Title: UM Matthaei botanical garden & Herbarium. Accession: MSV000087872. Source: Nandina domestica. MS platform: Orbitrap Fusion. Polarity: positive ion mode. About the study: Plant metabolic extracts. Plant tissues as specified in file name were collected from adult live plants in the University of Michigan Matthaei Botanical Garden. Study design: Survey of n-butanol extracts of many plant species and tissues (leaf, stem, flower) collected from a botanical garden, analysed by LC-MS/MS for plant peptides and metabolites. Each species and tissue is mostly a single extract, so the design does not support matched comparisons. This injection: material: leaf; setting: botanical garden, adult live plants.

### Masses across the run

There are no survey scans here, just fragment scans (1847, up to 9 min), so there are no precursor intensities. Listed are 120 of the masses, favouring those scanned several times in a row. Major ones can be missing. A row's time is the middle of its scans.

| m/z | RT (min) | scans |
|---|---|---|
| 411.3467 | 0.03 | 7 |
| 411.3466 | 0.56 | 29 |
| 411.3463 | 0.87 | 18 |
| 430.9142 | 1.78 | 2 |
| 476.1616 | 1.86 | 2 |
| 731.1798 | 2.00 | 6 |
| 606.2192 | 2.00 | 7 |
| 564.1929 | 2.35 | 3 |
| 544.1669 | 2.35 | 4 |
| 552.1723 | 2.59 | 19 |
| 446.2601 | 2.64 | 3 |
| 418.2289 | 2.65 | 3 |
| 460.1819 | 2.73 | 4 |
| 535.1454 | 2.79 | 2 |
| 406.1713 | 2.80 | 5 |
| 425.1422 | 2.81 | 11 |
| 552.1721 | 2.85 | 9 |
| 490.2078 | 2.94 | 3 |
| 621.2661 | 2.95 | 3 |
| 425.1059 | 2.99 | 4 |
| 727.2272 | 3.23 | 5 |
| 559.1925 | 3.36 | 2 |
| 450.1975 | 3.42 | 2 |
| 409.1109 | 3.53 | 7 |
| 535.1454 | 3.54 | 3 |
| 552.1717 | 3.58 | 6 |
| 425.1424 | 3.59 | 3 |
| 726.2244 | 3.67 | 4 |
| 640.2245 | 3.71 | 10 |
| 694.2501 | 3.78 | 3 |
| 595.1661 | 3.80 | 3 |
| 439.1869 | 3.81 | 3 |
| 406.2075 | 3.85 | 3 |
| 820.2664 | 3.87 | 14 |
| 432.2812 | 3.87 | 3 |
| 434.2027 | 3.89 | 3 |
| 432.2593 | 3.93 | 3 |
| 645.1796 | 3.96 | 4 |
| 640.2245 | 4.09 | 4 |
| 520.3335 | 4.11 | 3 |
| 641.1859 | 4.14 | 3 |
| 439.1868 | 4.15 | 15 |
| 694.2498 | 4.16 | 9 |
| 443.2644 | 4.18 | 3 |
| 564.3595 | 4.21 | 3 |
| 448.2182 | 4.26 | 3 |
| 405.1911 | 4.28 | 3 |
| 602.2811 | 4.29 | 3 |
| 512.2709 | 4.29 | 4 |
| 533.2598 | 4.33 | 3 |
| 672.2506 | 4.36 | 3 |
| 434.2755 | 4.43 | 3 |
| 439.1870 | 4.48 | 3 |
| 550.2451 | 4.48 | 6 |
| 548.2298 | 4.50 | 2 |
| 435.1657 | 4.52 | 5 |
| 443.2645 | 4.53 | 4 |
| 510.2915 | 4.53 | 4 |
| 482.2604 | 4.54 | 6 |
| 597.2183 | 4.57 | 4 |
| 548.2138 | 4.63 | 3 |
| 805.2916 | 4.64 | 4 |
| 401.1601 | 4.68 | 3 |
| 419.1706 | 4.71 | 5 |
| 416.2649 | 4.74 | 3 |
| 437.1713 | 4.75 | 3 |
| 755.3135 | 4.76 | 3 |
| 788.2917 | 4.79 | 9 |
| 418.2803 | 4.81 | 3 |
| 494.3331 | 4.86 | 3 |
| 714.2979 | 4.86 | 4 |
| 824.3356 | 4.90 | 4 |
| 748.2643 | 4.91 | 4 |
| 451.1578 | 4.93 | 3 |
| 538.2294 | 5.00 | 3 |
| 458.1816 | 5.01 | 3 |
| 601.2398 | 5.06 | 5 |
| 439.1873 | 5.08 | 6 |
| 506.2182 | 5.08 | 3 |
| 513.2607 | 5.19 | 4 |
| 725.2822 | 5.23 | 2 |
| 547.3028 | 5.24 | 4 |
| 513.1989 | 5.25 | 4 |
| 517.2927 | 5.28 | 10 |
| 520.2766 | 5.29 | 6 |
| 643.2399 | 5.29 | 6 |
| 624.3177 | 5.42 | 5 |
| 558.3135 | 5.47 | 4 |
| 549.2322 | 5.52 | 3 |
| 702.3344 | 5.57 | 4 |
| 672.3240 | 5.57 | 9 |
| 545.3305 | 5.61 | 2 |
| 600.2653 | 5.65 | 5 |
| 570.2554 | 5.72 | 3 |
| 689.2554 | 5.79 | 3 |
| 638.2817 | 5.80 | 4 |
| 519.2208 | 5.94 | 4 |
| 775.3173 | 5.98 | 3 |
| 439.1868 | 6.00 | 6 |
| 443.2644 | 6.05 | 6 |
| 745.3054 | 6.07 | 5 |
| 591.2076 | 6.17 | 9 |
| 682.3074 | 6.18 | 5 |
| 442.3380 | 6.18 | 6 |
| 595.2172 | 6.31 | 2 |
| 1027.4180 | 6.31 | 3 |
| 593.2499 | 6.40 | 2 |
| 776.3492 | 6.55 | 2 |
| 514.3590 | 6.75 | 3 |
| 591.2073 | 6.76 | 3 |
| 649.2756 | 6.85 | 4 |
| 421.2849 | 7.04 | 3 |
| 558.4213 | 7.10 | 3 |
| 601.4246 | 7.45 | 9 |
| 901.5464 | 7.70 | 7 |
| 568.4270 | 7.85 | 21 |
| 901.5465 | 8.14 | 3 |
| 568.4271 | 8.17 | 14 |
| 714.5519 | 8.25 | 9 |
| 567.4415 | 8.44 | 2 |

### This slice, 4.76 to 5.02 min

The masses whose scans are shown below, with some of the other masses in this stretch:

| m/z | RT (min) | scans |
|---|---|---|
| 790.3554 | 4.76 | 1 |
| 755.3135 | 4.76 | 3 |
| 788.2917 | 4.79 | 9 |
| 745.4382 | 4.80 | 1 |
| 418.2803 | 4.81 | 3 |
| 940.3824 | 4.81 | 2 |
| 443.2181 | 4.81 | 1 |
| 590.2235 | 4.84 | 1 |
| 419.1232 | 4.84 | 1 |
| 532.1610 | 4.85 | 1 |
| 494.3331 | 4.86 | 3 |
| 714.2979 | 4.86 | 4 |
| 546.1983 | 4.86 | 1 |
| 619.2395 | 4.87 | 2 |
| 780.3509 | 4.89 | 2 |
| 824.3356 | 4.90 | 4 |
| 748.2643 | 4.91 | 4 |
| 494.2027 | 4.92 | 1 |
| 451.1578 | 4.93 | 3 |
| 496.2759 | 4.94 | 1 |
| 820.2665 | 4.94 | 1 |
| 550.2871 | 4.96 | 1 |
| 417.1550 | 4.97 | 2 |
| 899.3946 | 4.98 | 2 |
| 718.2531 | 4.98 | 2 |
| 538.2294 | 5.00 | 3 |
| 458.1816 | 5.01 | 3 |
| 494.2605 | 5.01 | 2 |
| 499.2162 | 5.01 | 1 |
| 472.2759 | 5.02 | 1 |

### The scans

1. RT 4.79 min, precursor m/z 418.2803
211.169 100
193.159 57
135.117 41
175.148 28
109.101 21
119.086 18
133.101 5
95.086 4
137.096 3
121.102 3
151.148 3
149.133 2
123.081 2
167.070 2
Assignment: Ion C21H40NO7+, likely [M+NH4]+ of C21H36O7; structure open. (p = 0.89).
Peak assignments: 95.086 = C7H11+; 109.101 = C8H13+; 119.086 = C9H11+; 133.101 = C10H13+; 135.117 = C10H15+; 175.148 = C13H19+; 193.159 = C13H21O+; 211.169 = C13H23O2+

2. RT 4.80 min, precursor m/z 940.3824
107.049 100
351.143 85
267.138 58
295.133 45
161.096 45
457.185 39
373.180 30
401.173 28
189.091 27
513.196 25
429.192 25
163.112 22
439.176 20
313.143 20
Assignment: Low-mass fragments fit 163.112 C11H15O+, 107.049 C7H7O+. No formula scored well. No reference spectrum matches.

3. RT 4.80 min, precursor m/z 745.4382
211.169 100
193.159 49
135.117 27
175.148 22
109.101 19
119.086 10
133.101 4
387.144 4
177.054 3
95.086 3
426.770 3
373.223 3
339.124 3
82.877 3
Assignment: Ion formula probably C38H65O14+. (p = 0.88).
Possible structures for C19H32O7 [2M+H]+ (probability): 0.14 CC1=CC(=O)CC(C)(C)C1CCC(C)OC1OC(CO)C(O)C(O)C1O; 0.86 none of these
Peak assignments: 109.101 = C8H13+; 119.086 = C9H11+; 133.101 = C10H13+; 135.117 = C10H15+; 175.148 = C13H19+; 193.159 = C13H21O+; 211.169 = C13H23O2+

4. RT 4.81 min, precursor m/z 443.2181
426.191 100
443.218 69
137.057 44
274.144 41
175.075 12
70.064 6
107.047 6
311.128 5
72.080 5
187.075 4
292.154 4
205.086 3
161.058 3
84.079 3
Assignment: The ion is C24H31N2O6+. (p = 0.98).
Peak assignments: 70.064 = C4H8N+; 175.075 = C11H11O2+; 187.075 = C12H11O2+; 274.144 = C16H20NO3+; 311.128 = C19H19O4+; 426.191 = C24H28NO6+ loss of NH3; 443.218 = precursor

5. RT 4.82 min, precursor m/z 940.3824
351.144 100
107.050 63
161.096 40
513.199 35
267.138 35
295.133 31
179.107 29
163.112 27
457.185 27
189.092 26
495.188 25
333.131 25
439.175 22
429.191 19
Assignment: Low-mass fragments fit 107.050 C7H7O+. No formula scored well. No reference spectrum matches.

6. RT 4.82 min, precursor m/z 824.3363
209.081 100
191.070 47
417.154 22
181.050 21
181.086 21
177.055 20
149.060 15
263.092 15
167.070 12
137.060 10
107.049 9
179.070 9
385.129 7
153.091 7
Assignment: Ion C39H54NO18+, likely [M+NH4]+ of C39H50O18; structure open. (p = 0.97). Class: Lignan glycosides.
Possible structures for C39H50O18 [M+NH4]+ (probability): 0.09 COc1cc(C2OCC3C(c4cc(OC)c(OC(CO)C(O)c5cc(OC)c(OC6OC(CO)C(O)C(O)C6O)c(OC)c5)c(OC)c4)OCC23)cc(OC)c1O; 0.07 COc1cc(C(O)C(CO)Oc2c(OC)cc(C3OCC4C(c5cc(OC)c(OC6OC(CO)C(O)C(O)C6O)c(OC)c5)OCC34)cc2OC)cc(OC)c1O; 0.84 none of these
Peak assignments: 107.049 = C7H7O+; 137.060 = C8H9O2+; 149.060 = C9H9O2+; 153.091 = C9H13O2+; 167.070 = C9H11O3+; 177.055 = C10H9O3+; 179.070 = C10H11O3+; 181.050 = C9H9O4+; 181.086 = C10H13O3+; 191.070 = C11H11O3+; 209.081 = C11H13O4+; 263.092 = C14H15O5+; 385.129 = C21H21O7+; 417.154 = C22H25O8+

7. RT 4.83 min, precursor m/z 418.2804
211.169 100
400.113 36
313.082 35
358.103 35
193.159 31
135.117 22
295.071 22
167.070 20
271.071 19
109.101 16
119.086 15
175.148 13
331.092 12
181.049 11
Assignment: Ion C21H40NO7+, likely [M+NH4]+ of C21H36O7; structure open. (p = 0.95).
Peak assignments: 109.101 = C8H13+; 119.086 = C9H11+; 135.117 = C10H15+; 167.070 = C9H11O3+; 175.148 = C13H19+; 181.049 = C9H9O4+; 193.159 = C13H21O+; 211.169 = C13H23O2+

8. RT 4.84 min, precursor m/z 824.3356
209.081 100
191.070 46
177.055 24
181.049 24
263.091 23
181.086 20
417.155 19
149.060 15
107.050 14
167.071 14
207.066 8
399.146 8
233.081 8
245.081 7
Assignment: Ion C39H54NO18+, likely [M+NH4]+ of C39H50O18; structure open. (p = 0.96). Class: Lignan glycosides.
Possible structures for C39H50O18 [M+NH4]+ (probability): 0.09 COc1cc(C2OCC3C(c4cc(OC)c(OC(CO)C(O)c5cc(OC)c(OC6OC(CO)C(O)C(O)C6O)c(OC)c5)c(OC)c4)OCC23)cc(OC)c1O; 0.07 COc1cc(C(O)C(CO)Oc2c(OC)cc(C3OCC4C(c5cc(OC)c(OC6OC(CO)C(O)C(O)C6O)c(OC)c5)OCC34)cc2OC)cc(OC)c1O; 0.84 none of these
Peak assignments: 107.050 = C7H7O+; 149.060 = C9H9O2+; 167.071 = C9H11O3+; 177.055 = C10H9O3+; 181.049 = C9H9O4+; 181.086 = C10H13O3+; 191.070 = C11H11O3+; 207.066 = C11H11O4+; 209.081 = C11H13O4+; 233.081 = C13H13O4+; 245.081 = C14H13O4+; 263.091 = C14H15O5+; 417.155 = C22H25O8+

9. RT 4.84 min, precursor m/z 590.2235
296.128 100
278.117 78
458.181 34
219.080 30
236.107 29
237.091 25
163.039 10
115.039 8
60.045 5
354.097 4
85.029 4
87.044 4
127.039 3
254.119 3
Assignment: Ion formula probably C29H36NO12+. (p = 0.58).
Peak assignments: 60.045 = C2H6NO+; 115.039 = C5H7O3+; 163.039 = C9H7O3+; 219.080 = C16H11O+; 236.107 = C16H14NO+; 237.091 = C16H13O2+; 278.117 = C18H16NO2+; 296.128 = C18H18NO3+; 354.097 = C19H16NO6+; 458.181 = C24H28NO8+

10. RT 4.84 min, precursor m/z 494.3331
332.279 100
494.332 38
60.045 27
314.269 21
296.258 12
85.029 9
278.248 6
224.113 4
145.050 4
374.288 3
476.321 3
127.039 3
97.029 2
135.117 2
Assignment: Ion C24H48NO9+, likely [M+H]+ of C24H47NO9; structure open. (p = 0.97). Class: Fatty Acyls.
Peak assignments: 60.045 = C2H6NO+; 85.029 = C4H5O2+; 296.258 = C18H34NO2+; 314.269 = C18H36NO3+; 332.279 = C18H38NO4+; 494.332 = precursor

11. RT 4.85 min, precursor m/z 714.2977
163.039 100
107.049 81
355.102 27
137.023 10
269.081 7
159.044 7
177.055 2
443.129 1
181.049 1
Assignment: Ion C33H48NO16+, likely [M+NH4]+ of C33H44O16; structure open. (p = 0.86).
Peak assignments: 107.049 = C7H7O+; 137.023 = C7H5O3+; 159.044 = C10H7O2+; 163.039 = C9H7O3+; 269.081 = C16H13O4+; 355.102 = C16H19O9+

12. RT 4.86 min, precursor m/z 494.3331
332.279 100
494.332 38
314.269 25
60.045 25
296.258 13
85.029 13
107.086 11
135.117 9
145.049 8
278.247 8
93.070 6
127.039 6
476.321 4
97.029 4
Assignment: The ion is C24H48NO9+. (p = 1.00). Class: Fatty Acyls.
Peak assignments: 60.045 = C2H6NO+; 85.029 = C4H5O2+; 93.070 = C7H9+; 107.086 = C8H11+; 127.039 = C6H7O3+; 135.117 = C10H15+; 145.049 = C6H9O4+; 296.258 = C18H34NO2+; 314.269 = C18H36NO3+; 332.279 = C18H38NO4+; 494.332 = precursor

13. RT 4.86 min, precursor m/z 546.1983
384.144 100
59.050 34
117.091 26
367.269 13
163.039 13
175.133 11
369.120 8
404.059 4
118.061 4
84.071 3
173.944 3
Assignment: Ion formula probably C27H32NO11+. This ion alone may not settle the call. (p = 0.51).
Peak assignments: 59.050 = C3H7O+; 117.091 = C6H13O2+; 163.039 = C9H7O3+; 175.133 = C9H19O3+; 369.120 = C17H21O9+; 384.144 = C21H22NO6+

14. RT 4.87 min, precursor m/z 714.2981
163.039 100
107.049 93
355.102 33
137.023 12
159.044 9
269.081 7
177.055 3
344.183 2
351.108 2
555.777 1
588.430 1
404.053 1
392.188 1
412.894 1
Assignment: Ion C33H48NO16+, likely [M+NH4]+ of C33H44O16; structure open. (p = 0.86).
Peak assignments: 107.049 = C7H7O+; 137.023 = C7H5O3+; 159.044 = C10H7O2+; 163.039 = C9H7O3+; 269.081 = C16H13O4+; 355.102 = C16H19O9+

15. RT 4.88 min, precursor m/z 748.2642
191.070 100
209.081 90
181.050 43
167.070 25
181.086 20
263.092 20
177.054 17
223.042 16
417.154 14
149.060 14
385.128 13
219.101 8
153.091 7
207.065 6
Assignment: Tentative formulas, best first: C36H46NO14S+, score 0.44; C32H46NO19+, score 0.13. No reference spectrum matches.

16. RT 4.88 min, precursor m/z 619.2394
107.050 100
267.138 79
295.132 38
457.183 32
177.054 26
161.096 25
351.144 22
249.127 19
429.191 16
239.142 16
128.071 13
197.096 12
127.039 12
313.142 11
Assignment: The ion is C31H39O13+. (p = 0.95).
Peak assignments: 107.050 = C7H7O+; 127.039 = C6H7O3+; 161.096 = C11H13O+; 177.054 = C10H9O3+; 197.096 = C14H13O+; 239.142 = C17H19O+; 249.127 = C18H17O+; 267.138 = C18H19O2+; 295.132 = C19H19O3+; 313.142 = C19H21O4+; 351.144 = C18H23O7+; 429.191 = C24H29O7+

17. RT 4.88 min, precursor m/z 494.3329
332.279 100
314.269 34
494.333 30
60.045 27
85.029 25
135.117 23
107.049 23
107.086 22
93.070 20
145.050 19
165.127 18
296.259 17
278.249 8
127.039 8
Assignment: The ion is C24H48NO9+. (p = 1.00). Class: Fatty Acyls.
Peak assignments: 60.045 = C2H6NO+; 85.029 = C4H5O2+; 93.070 = C7H9+; 107.049 = C7H7O+; 107.086 = C8H11+; 127.039 = C6H7O3+; 135.117 = C10H15+; 145.050 = C6H9O4+; 165.127 = C11H17O+; 296.259 = C18H34NO2+; 314.269 = C18H36NO3+; 332.279 = C18H38NO4+; 494.333 = precursor

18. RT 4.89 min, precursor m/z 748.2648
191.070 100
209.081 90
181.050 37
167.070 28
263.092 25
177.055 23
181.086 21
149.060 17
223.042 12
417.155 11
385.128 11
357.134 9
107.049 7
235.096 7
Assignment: Low-mass fragments fit 107.049 C7H7O+. Tentative formulas, best first: C32H46NO19+, score 0.43. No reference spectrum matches.

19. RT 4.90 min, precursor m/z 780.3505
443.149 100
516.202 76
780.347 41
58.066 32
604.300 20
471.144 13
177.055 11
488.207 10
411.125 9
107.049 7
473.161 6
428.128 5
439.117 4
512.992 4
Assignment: Low-mass fragments fit 107.049 C7H7O+, 58.066 C3H8N+. No formula scored well. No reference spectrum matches.

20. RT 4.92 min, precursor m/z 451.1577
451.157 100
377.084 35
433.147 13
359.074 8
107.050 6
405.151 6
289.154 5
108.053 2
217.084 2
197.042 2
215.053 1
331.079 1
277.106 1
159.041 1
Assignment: Ion C20H28NaO10+, likely [M+Na]+ of C20H28O10; structure open. (p = 0.96). Class: Organooxygen compounds.
Peak assignments: 107.050 = C7H7O+; 197.042 = C7H10NaO5+; 217.084 = C11H14NaO3+; 377.084 = C16H18NaO9+ loss of C4H10O; 405.151 = C19H26NaO8+ loss of CH2O2; 433.147 = C20H26NaO9+ loss of H2O; 451.157 = precursor

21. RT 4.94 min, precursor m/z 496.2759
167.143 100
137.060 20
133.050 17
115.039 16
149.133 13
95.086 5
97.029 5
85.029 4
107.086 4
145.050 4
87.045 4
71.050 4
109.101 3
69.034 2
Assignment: Ion C22H42NO11+, likely [M+NH4]+ of C22H38O11; structure open. (p = 0.98). Class: Fatty Acyls.
Peak assignments: 95.086 = C7H11+; 97.029 = C5H5O2+; 115.039 = C5H7O3+; 133.050 = C5H9O4+; 137.060 = C8H9O2+; 149.133 = C11H17+; 167.143 = C11H19O+

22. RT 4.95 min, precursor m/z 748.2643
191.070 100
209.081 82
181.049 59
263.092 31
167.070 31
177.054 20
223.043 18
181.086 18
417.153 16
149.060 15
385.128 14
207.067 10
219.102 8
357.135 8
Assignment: Tentative formulas, best first: C32H46NO19+, score 0.33. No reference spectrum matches.

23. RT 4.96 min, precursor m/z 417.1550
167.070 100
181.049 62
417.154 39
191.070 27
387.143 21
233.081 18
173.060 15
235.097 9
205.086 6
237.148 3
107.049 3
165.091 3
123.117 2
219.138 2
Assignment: Tentatively Ciwujiatone, COc1cc(C(=O)C2COC(c3cc(OC)c(O)c(OC)c3)C2CO)cc(OC)c1O (C22H26O9, [M+H-H2O]+). (p = 0.59). Class: Furanoid lignans.
Possible structures for C22H26O9 [M+H-H2O]+ (probability): 0.59 Ciwujiatone, COc1cc(C(=O)C2COC(c3cc(OC)c(O)c(OC)c3)C2CO)cc(OC)c1O; 0.03 COc1cc(C2OCC3C2COC3(O)c2cc(OC)c(O)c(OC)c2)cc(OC)c1O (in silico); 0.38 none of these
Peak assignments: 167.070 = C9H11O3+; 173.060 = C11H9O2+; 181.049 = C9H9O4+; 191.070 = C11H11O3+; 205.086 = C12H13O3+; 233.081 = C13H13O4+; 235.097 = C13H15O4+; 387.143 = C21H23O7+ loss of CH2O; 417.154 = precursor

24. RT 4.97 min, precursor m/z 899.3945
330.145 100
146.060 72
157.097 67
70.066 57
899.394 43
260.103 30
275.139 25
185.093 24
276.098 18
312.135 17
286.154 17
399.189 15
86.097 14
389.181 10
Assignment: Low-mass fragments fit 86.097 C5H12N+, 70.066 C4H8N+. Possible markers: 70.066 (proline immonium). No formula scored well. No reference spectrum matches.

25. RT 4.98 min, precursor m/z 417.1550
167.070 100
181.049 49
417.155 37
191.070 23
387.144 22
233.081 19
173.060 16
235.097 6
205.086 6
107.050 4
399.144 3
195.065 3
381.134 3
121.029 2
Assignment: Tentatively Ciwujiatone, COc1cc(C(=O)C2COC(c3cc(OC)c(O)c(OC)c3)C2CO)cc(OC)c1O (C22H26O9, [M+H-H2O]+). (p = 0.59). Class: Furanoid lignans.
Possible structures for C22H26O9 [M+H-H2O]+ (probability): 0.59 Ciwujiatone, COc1cc(C(=O)C2COC(c3cc(OC)c(O)c(OC)c3)C2CO)cc(OC)c1O; 0.03 COc1cc(C2OCC3C2COC3(O)c2cc(OC)c(O)c(OC)c2)cc(OC)c1O (in silico); 0.38 none of these
Peak assignments: 167.070 = C9H11O3+; 173.060 = C11H9O2+; 181.049 = C9H9O4+; 191.070 = C11H11O3+; 205.086 = C12H13O3+; 233.081 = C13H13O4+; 235.097 = C13H15O4+; 387.144 = C21H23O7+ loss of CH2O; 417.155 = precursor

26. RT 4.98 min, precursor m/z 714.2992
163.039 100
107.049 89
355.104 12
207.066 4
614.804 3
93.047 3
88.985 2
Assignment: Ion C33H48NO16+, likely [M+NH4]+ of C33H44O16; structure open. (p = 0.86).
Peak assignments: 107.049 = C7H7O+; 163.039 = C9H7O3+; 207.066 = C11H11O4+; 355.104 = C16H19O9+

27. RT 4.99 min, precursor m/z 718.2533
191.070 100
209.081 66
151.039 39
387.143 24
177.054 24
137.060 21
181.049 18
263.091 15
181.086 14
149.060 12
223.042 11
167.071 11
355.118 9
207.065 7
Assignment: Tentative formulas, best first: C31H44NO18+, score 0.26. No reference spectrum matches.

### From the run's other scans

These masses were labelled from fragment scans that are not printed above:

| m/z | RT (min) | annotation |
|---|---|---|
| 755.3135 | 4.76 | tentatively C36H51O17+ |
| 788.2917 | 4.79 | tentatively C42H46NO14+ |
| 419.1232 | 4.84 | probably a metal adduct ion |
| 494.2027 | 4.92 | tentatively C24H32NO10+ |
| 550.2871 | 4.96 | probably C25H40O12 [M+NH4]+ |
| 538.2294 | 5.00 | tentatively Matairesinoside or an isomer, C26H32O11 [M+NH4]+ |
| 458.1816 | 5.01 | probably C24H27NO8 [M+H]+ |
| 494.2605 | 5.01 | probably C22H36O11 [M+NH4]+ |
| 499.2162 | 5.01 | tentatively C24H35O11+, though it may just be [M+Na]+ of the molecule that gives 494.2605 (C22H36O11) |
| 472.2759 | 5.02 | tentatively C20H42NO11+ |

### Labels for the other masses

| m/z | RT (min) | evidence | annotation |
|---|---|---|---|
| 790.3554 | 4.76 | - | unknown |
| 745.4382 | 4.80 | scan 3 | tentatively C38H65O14+ |
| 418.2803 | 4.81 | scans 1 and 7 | probably C21H36O7 [M+NH4]+ |
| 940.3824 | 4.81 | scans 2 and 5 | unknown |
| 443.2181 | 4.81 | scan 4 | C24H31N2O6+ |
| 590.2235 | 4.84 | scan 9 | tentatively C29H36NO12+ |
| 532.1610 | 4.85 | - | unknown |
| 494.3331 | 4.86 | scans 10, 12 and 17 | probably C24H47NO9 [M+H]+ |
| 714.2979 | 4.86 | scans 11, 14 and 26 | probably C33H44O16 [M+NH4]+ |
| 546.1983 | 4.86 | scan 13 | tentatively C27H32NO11+ |
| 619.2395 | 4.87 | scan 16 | C31H39O13+ |
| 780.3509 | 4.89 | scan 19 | unknown |
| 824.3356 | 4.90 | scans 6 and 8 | probably C39H50O18 [M+NH4]+ |
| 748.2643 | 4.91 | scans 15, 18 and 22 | unknown |
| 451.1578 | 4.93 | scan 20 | probably C20H28O10 [M+Na]+ |
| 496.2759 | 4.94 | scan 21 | probably C22H38O11 [M+NH4]+ |
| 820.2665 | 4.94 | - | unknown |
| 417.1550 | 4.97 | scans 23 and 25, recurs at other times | tentatively Ciwujiatone, C22H26O9 [M+H-H2O]+ (perhaps background, or a peak's tail) |
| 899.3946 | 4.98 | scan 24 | unknown |
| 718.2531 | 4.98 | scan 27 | unknown |